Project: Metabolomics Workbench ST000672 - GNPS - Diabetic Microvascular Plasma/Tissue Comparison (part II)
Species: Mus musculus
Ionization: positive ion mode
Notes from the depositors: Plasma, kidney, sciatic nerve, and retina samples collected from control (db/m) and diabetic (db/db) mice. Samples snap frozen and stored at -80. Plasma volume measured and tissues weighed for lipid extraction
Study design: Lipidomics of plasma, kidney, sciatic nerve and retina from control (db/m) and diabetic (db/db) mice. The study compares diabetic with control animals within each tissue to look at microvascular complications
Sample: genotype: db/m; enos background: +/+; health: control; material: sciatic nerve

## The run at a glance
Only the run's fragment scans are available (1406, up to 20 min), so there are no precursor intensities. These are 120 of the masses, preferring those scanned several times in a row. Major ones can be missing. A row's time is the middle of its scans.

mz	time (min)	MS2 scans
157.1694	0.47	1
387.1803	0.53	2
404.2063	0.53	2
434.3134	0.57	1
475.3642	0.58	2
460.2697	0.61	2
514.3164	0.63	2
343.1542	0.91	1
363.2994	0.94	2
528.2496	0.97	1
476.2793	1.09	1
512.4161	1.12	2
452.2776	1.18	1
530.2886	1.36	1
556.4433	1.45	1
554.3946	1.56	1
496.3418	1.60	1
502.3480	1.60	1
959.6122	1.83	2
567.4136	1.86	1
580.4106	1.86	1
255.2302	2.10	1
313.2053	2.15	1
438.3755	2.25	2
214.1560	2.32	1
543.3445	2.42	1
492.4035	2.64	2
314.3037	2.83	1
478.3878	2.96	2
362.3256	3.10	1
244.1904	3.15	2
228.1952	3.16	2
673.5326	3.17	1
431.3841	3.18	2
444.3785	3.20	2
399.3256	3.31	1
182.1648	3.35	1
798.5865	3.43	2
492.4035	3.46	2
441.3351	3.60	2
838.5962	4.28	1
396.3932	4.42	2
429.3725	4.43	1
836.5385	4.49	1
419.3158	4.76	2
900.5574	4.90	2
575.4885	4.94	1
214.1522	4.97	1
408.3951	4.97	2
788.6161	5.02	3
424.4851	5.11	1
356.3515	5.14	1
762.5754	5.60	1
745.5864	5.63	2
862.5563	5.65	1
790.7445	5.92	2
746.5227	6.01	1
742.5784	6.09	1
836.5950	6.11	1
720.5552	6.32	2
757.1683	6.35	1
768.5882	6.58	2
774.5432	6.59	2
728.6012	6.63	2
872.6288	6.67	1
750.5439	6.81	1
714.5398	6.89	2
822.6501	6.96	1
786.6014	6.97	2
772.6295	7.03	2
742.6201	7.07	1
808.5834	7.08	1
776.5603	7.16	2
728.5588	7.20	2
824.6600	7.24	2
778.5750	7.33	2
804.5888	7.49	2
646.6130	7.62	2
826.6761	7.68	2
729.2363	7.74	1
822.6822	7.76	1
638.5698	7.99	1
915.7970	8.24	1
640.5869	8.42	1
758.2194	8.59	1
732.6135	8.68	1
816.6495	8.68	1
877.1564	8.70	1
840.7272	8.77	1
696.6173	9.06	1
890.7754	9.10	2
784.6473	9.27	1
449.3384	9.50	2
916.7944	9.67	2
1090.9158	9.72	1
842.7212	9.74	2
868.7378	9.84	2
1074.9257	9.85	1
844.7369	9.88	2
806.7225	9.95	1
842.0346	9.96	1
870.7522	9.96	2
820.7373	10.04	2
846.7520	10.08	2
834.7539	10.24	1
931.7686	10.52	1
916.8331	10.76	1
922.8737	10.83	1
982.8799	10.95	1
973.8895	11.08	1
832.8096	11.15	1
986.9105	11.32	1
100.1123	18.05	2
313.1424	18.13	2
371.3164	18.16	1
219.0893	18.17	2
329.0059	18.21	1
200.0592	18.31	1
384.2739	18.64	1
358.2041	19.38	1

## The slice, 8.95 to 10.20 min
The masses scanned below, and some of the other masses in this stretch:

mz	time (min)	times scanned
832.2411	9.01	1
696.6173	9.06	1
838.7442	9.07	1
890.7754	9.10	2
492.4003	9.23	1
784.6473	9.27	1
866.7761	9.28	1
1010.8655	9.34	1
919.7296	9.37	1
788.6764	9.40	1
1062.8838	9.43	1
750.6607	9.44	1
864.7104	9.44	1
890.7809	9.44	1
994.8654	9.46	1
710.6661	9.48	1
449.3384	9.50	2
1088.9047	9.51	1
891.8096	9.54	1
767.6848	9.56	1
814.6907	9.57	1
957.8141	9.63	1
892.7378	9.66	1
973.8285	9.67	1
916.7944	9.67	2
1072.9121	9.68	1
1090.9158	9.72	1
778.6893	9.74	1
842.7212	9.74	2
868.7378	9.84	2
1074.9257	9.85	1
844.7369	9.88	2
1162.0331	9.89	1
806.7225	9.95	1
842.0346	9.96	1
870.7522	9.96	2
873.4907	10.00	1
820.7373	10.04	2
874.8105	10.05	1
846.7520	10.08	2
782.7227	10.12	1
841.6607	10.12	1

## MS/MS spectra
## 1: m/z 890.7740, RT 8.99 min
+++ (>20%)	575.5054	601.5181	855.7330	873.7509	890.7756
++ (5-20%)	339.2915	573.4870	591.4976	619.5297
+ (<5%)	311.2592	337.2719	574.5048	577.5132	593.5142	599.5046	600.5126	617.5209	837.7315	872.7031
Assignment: Ion formula C55H104NO7+; adduct and structure open. Class: Glycerolipids.
Peaks:
  339.2915: C21H39O3+
  573.4870: C37H65O4+
  575.5054: C37H67O4+
  591.4976: C37H67O5+
  593.5142: C37H69O5+
  601.5181: C39H69O4+
  619.5297: C39H71O5+
  873.7509: C55H101O7+ loss of NH3
  890.7756: precursor

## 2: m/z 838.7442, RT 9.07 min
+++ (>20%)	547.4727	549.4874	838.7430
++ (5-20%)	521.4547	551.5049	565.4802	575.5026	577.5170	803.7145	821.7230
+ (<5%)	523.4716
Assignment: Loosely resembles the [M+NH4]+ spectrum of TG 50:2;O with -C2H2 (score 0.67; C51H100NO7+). Precursor loses NH3 to 821.7230.

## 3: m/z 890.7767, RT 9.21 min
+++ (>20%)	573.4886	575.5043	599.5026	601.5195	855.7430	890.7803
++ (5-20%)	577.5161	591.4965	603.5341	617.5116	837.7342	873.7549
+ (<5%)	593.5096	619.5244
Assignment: C55H104NO7+; most likely C55H100O7 as [M+NH4]+. No structure assigned.
Peaks:
  573.4886: C37H65O4+
  575.5043: C37H67O4+
  577.5161: C37H69O4+
  591.4965: C37H67O5+
  601.5195: C39H69O4+
  603.5341: C39H71O4+
  617.5116: C39H69O5+
  837.7342: C55H97O5+ loss of 2 H2O + NH3
  855.7430: C55H99O6+ loss of H2O + NH3
  873.7549: C55H101O7+ loss of NH3
  890.7803: precursor

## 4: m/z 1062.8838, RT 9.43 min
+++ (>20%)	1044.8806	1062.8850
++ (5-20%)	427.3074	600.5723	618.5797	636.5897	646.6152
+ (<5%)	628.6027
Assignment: C64H120NO10+; most likely C64H119NO10 as [M+H]+. No structure assigned.
Possible structures for C64H119NO10 [M+H]+ (probability):
  CCCCCCC=CCCCCCCCCCC(=O)OC1C(OCC(NC(=O)C(O)CCCCCCCCCCC=CCCCCCCCC)C(O)C=CCCCCCCCCCCCCC)OC(CO)C(O)C1O: 0.49
  CCCCCCC=CCCCCCCCCCC(=O)OC1C(OCC(NC(=O)C(O)CCCCCCCCCCCCC=CCCCCCCCC)C(O)C=CCCCCCCCCCCC)OC(CO)C(O)C1O: 0.14
  none of these: 0.37
Peaks:
  427.3074: C24H43O6+
  600.5723: C40H74NO2+
  618.5797: C40H76NO3+
  636.5897: C40H78NO4+
  646.6152: C42H80NO3+
  1044.8806: C64H118NO9+ loss of H2O
  1062.8850: precursor

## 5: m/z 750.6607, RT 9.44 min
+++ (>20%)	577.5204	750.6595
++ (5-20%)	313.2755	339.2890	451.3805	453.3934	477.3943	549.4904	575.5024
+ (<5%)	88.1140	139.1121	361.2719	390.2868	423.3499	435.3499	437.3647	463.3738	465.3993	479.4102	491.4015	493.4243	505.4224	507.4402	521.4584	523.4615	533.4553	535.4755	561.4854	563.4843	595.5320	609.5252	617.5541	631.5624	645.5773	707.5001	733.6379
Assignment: Ion formula C46H88NO6+; adduct and structure open. Class: Glycerolipids.
Peaks:
  139.1121: C9H15O+
  313.2755: C19H37O3+
  339.2890: C21H39O3+
  361.2719: C23H37O3+
  390.2868: C20H40NO6+
  423.3499: C26H47O4+
  435.3499: C27H47O4+
  437.3647: C27H49O4+
  451.3805: C28H51O4+
  453.3934: C28H53O4+
  477.3943: C30H53O4+
  479.4102: C30H55O4+
  493.4243: C31H57O4+
  507.4402: C32H59O4+
  521.4584: C33H61O4+
  533.4553: C34H61O4+
  535.4755: C34H63O4+
  549.4904: C35H65O4+
  561.4854: C36H65O4+
  575.5024: C37H67O4+
  577.5204: C37H69O4+
  595.5320: C37H71O5+
  733.6379: C46H85O6+ loss of NH3
  750.6595: precursor

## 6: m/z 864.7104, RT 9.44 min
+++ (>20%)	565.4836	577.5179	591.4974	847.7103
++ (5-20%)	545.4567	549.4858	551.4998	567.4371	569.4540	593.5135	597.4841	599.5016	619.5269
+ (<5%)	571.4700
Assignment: Ion formula C55H94NO6+; adduct and structure open. Class: Glycerolipids.
Peaks:
  545.4567: C35H61O4+
  549.4858: C35H65O4+
  565.4836: C35H65O5+
  569.4540: C37H61O4+
  577.5179: C37H69O4+
  591.4974: C37H67O5+
  593.5135: C37H69O5+
  599.5016: C39H67O4+
  619.5269: C39H71O5+
  847.7103: C55H93NO5+•

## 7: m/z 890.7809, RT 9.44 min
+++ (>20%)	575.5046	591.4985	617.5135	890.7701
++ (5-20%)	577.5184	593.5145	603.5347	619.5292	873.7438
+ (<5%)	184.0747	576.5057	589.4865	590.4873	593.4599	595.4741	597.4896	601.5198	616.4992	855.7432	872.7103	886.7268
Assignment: Ion formula C55H104NO7+; adduct and structure open. Class: Glycerolipids.
Peaks:
  575.5046: C37H67O4+
  577.5184: C37H69O4+
  589.4865: C37H65O5+
  591.4985: C37H67O5+
  593.5145: C37H69O5+
  601.5198: C39H69O4+
  603.5347: C39H71O4+
  617.5135: C39H69O5+
  619.5292: C39H71O5+
  855.7432: C55H99O6+ loss of H2O + NH3

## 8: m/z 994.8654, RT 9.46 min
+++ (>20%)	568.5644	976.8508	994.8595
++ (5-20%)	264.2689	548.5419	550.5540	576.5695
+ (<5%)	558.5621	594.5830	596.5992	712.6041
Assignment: C60H116NO9+; most likely C60H115NO9 as [M+H]+. No structure assigned.
Possible structures for C60H115NO9 [M+H]+ (probability):
  CCCCCCCCCCCCCC=CC(O)C(COC1OC(CO)C(O)C(O)C1OC(=O)CCCCCCCCCCCCCCC)NC(=O)CCCCCCCCCCCCCCCCCCC (in silico): 0.17
  CCCCCCCCCCCCCC=CC(O)C(COC1OC(COC(=O)CCCCCCCCCCCCCCC)C(O)C(O)C1O)NC(=O)CCCCCCCCCCCCCCCCCCC (in silico): 0.04
  none of these: 0.79
Peaks:
  264.2689: C18H34N+
  548.5419: C36H70NO2+
  550.5540: C36H72NO2+
  558.5621: C38H72NO+
  568.5644: C36H74NO3+
  576.5695: C38H74NO2+
  594.5830: C38H76NO3+
  596.5992: C38H78NO3+
  976.8508: C60H114NO8+ loss of H2O
  994.8595: precursor

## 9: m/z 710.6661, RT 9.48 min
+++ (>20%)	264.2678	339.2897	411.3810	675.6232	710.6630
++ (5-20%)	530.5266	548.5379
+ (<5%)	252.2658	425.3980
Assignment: Formula only (level 4): ion C44H88NO5+; adduct uncertain.
Peaks:
  264.2678: C18H34N+
  339.2897: C21H39O3+
  548.5379: C36H70NO2+
  710.6630: precursor

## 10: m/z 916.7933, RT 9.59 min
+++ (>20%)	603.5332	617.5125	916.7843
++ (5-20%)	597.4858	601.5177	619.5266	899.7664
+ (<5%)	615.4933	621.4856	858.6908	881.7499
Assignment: Tentative: TG 54:4;O (C57H102O7, [M+NH4]+).
Peaks:
  601.5177: C39H69O4+
  603.5332: C39H71O4+
  617.5125: C39H69O5+
  619.5266: C39H71O5+
  899.7664: C57H103O7+ loss of NH3

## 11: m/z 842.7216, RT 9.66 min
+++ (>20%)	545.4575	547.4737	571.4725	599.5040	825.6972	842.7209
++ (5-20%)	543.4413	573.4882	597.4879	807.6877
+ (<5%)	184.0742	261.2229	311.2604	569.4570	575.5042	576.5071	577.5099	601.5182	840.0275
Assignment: [M+NH4]+ of TG 50:5, C53H92O6 (rule-based lipid annotation).
Peaks:
  261.2229: C18H29O+
  543.4413: C35H59O4+
  545.4575: C35H61O4+
  547.4737: C35H63O4+
  571.4725: C37H63O4+
  573.4882: C37H65O4+
  575.5042: C37H67O4+
  597.4879: C39H65O4+
  599.5040: C39H67O4+
  601.5182: C39H69O4+
  807.6877: C53H91O5+ loss of H2O + NH3
  825.6972: C53H93O6+ loss of NH3
  842.7209: precursor

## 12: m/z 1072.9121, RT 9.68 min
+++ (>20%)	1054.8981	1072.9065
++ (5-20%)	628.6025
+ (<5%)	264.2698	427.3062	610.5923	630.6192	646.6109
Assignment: Lipid HexCer 60:5;O3 (C66H121NO9, [M+H]+); chains and positions are not fixed.
Peaks:
  264.2698: C18H34N+
  610.5923: C42H76NO+
  628.6025: C42H78NO2+
  630.6192: C42H80NO2+
  646.6109: C42H80NO3+
  1054.8981: C66H120NO8+ loss of H2O
  1072.9065: precursor

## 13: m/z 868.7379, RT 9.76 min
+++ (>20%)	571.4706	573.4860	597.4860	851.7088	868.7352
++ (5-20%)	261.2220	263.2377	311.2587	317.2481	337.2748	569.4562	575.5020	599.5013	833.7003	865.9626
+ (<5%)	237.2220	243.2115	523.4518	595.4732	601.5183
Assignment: triacylglycerol; TG 52:6; C55H94O6; [M+NH4]+.
Peaks:
  261.2220: C18H29O+
  263.2377: C18H31O+
  311.2587: C19H35O3+
  317.2481: C21H33O2+
  337.2748: C21H37O3+
  523.4518: C36H59O2+
  569.4562: C37H61O4+
  571.4706: C37H63O4+
  573.4860: C37H65O4+
  575.5020: C37H67O4+
  597.4860: C39H65O4+
  599.5013: C39H67O4+
  833.7003: C55H93O5+ loss of H2O + NH3
  851.7088: C55H95O6+ loss of NH3
  868.7352: precursor

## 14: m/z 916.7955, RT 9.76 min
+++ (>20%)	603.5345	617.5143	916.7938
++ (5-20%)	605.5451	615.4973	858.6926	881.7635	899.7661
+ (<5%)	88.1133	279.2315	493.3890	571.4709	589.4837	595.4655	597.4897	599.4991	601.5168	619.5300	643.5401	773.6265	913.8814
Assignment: C57H106NO7+; most likely C57H102O7 as [M+NH4]+. No structure assigned.
Peaks:
  571.4709: C37H63O4+
  601.5168: C39H69O4+
  603.5345: C39H71O4+
  615.4973: C39H67O5+
  617.5143: C39H69O5+
  619.5300: C39H71O5+
  881.7635: C57H101O6+ loss of H2O + NH3
  899.7661: C57H103O7+ loss of NH3
  916.7938: precursor

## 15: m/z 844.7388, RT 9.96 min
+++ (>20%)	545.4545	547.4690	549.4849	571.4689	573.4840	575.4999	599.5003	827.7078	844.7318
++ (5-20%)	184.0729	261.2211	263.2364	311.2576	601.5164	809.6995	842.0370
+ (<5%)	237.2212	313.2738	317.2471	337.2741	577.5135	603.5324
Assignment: [M+NH4]+ of TG 50:4, C53H94O6 (rule-based lipid annotation). Only the total of carbons and double bonds is known.
Peaks:
  237.2212: C16H29O+
  261.2211: C18H29O+
  263.2364: C18H31O+
  311.2576: C19H35O3+
  313.2738: C19H37O3+
  317.2471: C21H33O2+
  545.4545: C35H61O4+
  549.4849: C35H65O4+
  599.5003: C39H67O4+
  601.5164: C39H69O4+
  809.6995: C53H93O5+ loss of H2O + NH3
  844.7318: precursor

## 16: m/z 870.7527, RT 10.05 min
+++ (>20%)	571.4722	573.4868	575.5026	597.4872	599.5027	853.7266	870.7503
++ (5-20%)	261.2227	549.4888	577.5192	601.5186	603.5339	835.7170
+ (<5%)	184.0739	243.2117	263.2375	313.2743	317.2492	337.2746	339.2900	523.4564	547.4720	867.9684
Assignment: triacylglycerol; TG 52:5; C55H96O6; [M+NH4]+. Sum composition; the individual chains are not resolved.
Peaks:
  243.2117: C18H27+
  261.2227: C18H29O+
  263.2375: C18H31O+
  313.2743: C19H37O3+
  337.2746: C21H37O3+
  339.2900: C21H39O3+
  549.4888: C35H65O4+
  571.4722: C37H63O4+
  573.4868: C37H65O4+
  575.5026: C37H67O4+
  577.5192: C37H69O4+
  597.4872: C39H65O4+
  599.5027: C39H67O4+
  601.5186: C39H69O4+
  603.5339: C39H71O4+
  835.7170: C55H95O5+ loss of H2O + NH3
  853.7266: C55H97O6+ loss of NH3
  870.7503: precursor

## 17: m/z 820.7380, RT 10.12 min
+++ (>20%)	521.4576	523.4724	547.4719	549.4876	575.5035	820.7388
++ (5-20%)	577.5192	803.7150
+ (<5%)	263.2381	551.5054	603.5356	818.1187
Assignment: Lipid: TG 48:2 (C51H94O6, [M+NH4]+). Only the total of carbons and double bonds is known.
Peaks:
  263.2381: C18H31O+
  521.4576: C33H61O4+
  523.4724: C33H63O4+
  547.4719: C35H63O4+
  549.4876: C35H65O4+
  551.5054: C35H67O4+
  575.5035: C37H67O4+
  577.5192: C37H69O4+
  803.7150: C51H95O6+ loss of NH3
  820.7388: precursor

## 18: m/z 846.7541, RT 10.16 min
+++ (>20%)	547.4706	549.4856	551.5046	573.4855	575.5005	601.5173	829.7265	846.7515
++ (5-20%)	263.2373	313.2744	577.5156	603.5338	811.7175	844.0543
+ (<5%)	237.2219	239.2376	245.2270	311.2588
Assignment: Lipid: TG 50:3 (C53H96O6, [M+NH4]+).
Peaks:
  237.2219: C16H29O+
  263.2373: C18H31O+
  313.2744: C19H37O3+
  547.4706: C35H63O4+
  549.4856: C35H65O4+
  551.5046: C35H67O4+
  573.4855: C37H65O4+
  575.5005: C37H67O4+
  601.5173: C39H69O4+
  603.5338: C39H71O4+
  811.7175: C53H95O5+ loss of H2O + NH3
  829.7265: C53H97O6+ loss of NH3
  846.7515: precursor

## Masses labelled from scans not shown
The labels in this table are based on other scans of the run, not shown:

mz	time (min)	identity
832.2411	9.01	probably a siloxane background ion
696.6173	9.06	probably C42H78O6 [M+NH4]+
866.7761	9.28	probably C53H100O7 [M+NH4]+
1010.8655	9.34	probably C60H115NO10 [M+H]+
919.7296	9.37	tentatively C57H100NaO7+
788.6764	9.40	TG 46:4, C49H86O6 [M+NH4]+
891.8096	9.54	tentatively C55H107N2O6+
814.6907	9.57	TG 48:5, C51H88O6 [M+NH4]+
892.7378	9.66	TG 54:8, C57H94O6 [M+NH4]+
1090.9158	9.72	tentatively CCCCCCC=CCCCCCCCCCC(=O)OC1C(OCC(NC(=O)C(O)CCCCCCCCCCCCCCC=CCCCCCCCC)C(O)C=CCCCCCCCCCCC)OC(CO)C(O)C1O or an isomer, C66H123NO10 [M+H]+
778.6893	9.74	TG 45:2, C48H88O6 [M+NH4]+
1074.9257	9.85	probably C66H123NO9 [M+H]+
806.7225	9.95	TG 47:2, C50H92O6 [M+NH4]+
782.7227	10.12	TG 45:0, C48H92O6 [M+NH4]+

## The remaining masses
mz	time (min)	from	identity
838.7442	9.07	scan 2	unlabelled
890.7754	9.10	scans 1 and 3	probably C55H100O7 [M+NH4]+
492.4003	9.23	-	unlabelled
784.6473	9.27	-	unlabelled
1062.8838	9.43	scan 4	probably C64H119NO10 [M+H]+
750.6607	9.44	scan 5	C46H88NO6+
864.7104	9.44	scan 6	C55H94NO6+
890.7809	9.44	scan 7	C55H104NO7+
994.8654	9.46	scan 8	probably C60H115NO9 [M+H]+
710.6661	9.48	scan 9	C44H88NO5+
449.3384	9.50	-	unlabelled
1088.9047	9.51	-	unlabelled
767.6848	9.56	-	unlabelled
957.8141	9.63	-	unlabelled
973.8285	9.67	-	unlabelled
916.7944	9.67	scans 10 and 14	tentatively TG 54:4;O or an isomer, C57H102O7 [M+NH4]+
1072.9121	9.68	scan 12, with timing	HexCer 60:5;O3, C66H121NO9 [M+H]+, though it may just be [M+H-H2O]+ of the molecule that gives 1090.9158 (C66H123NO10)
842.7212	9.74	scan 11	TG 50:5, C53H92O6 [M+NH4]+
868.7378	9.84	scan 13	TG 52:6, C55H94O6 [M+NH4]+
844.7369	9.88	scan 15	TG 50:4, C53H94O6 [M+NH4]+
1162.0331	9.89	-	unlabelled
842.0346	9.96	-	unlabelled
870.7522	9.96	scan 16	TG 52:5, C55H96O6 [M+NH4]+
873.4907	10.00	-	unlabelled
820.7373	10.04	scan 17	TG 48:2, C51H94O6 [M+NH4]+
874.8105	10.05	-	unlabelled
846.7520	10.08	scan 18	TG 50:3, C53H96O6 [M+NH4]+
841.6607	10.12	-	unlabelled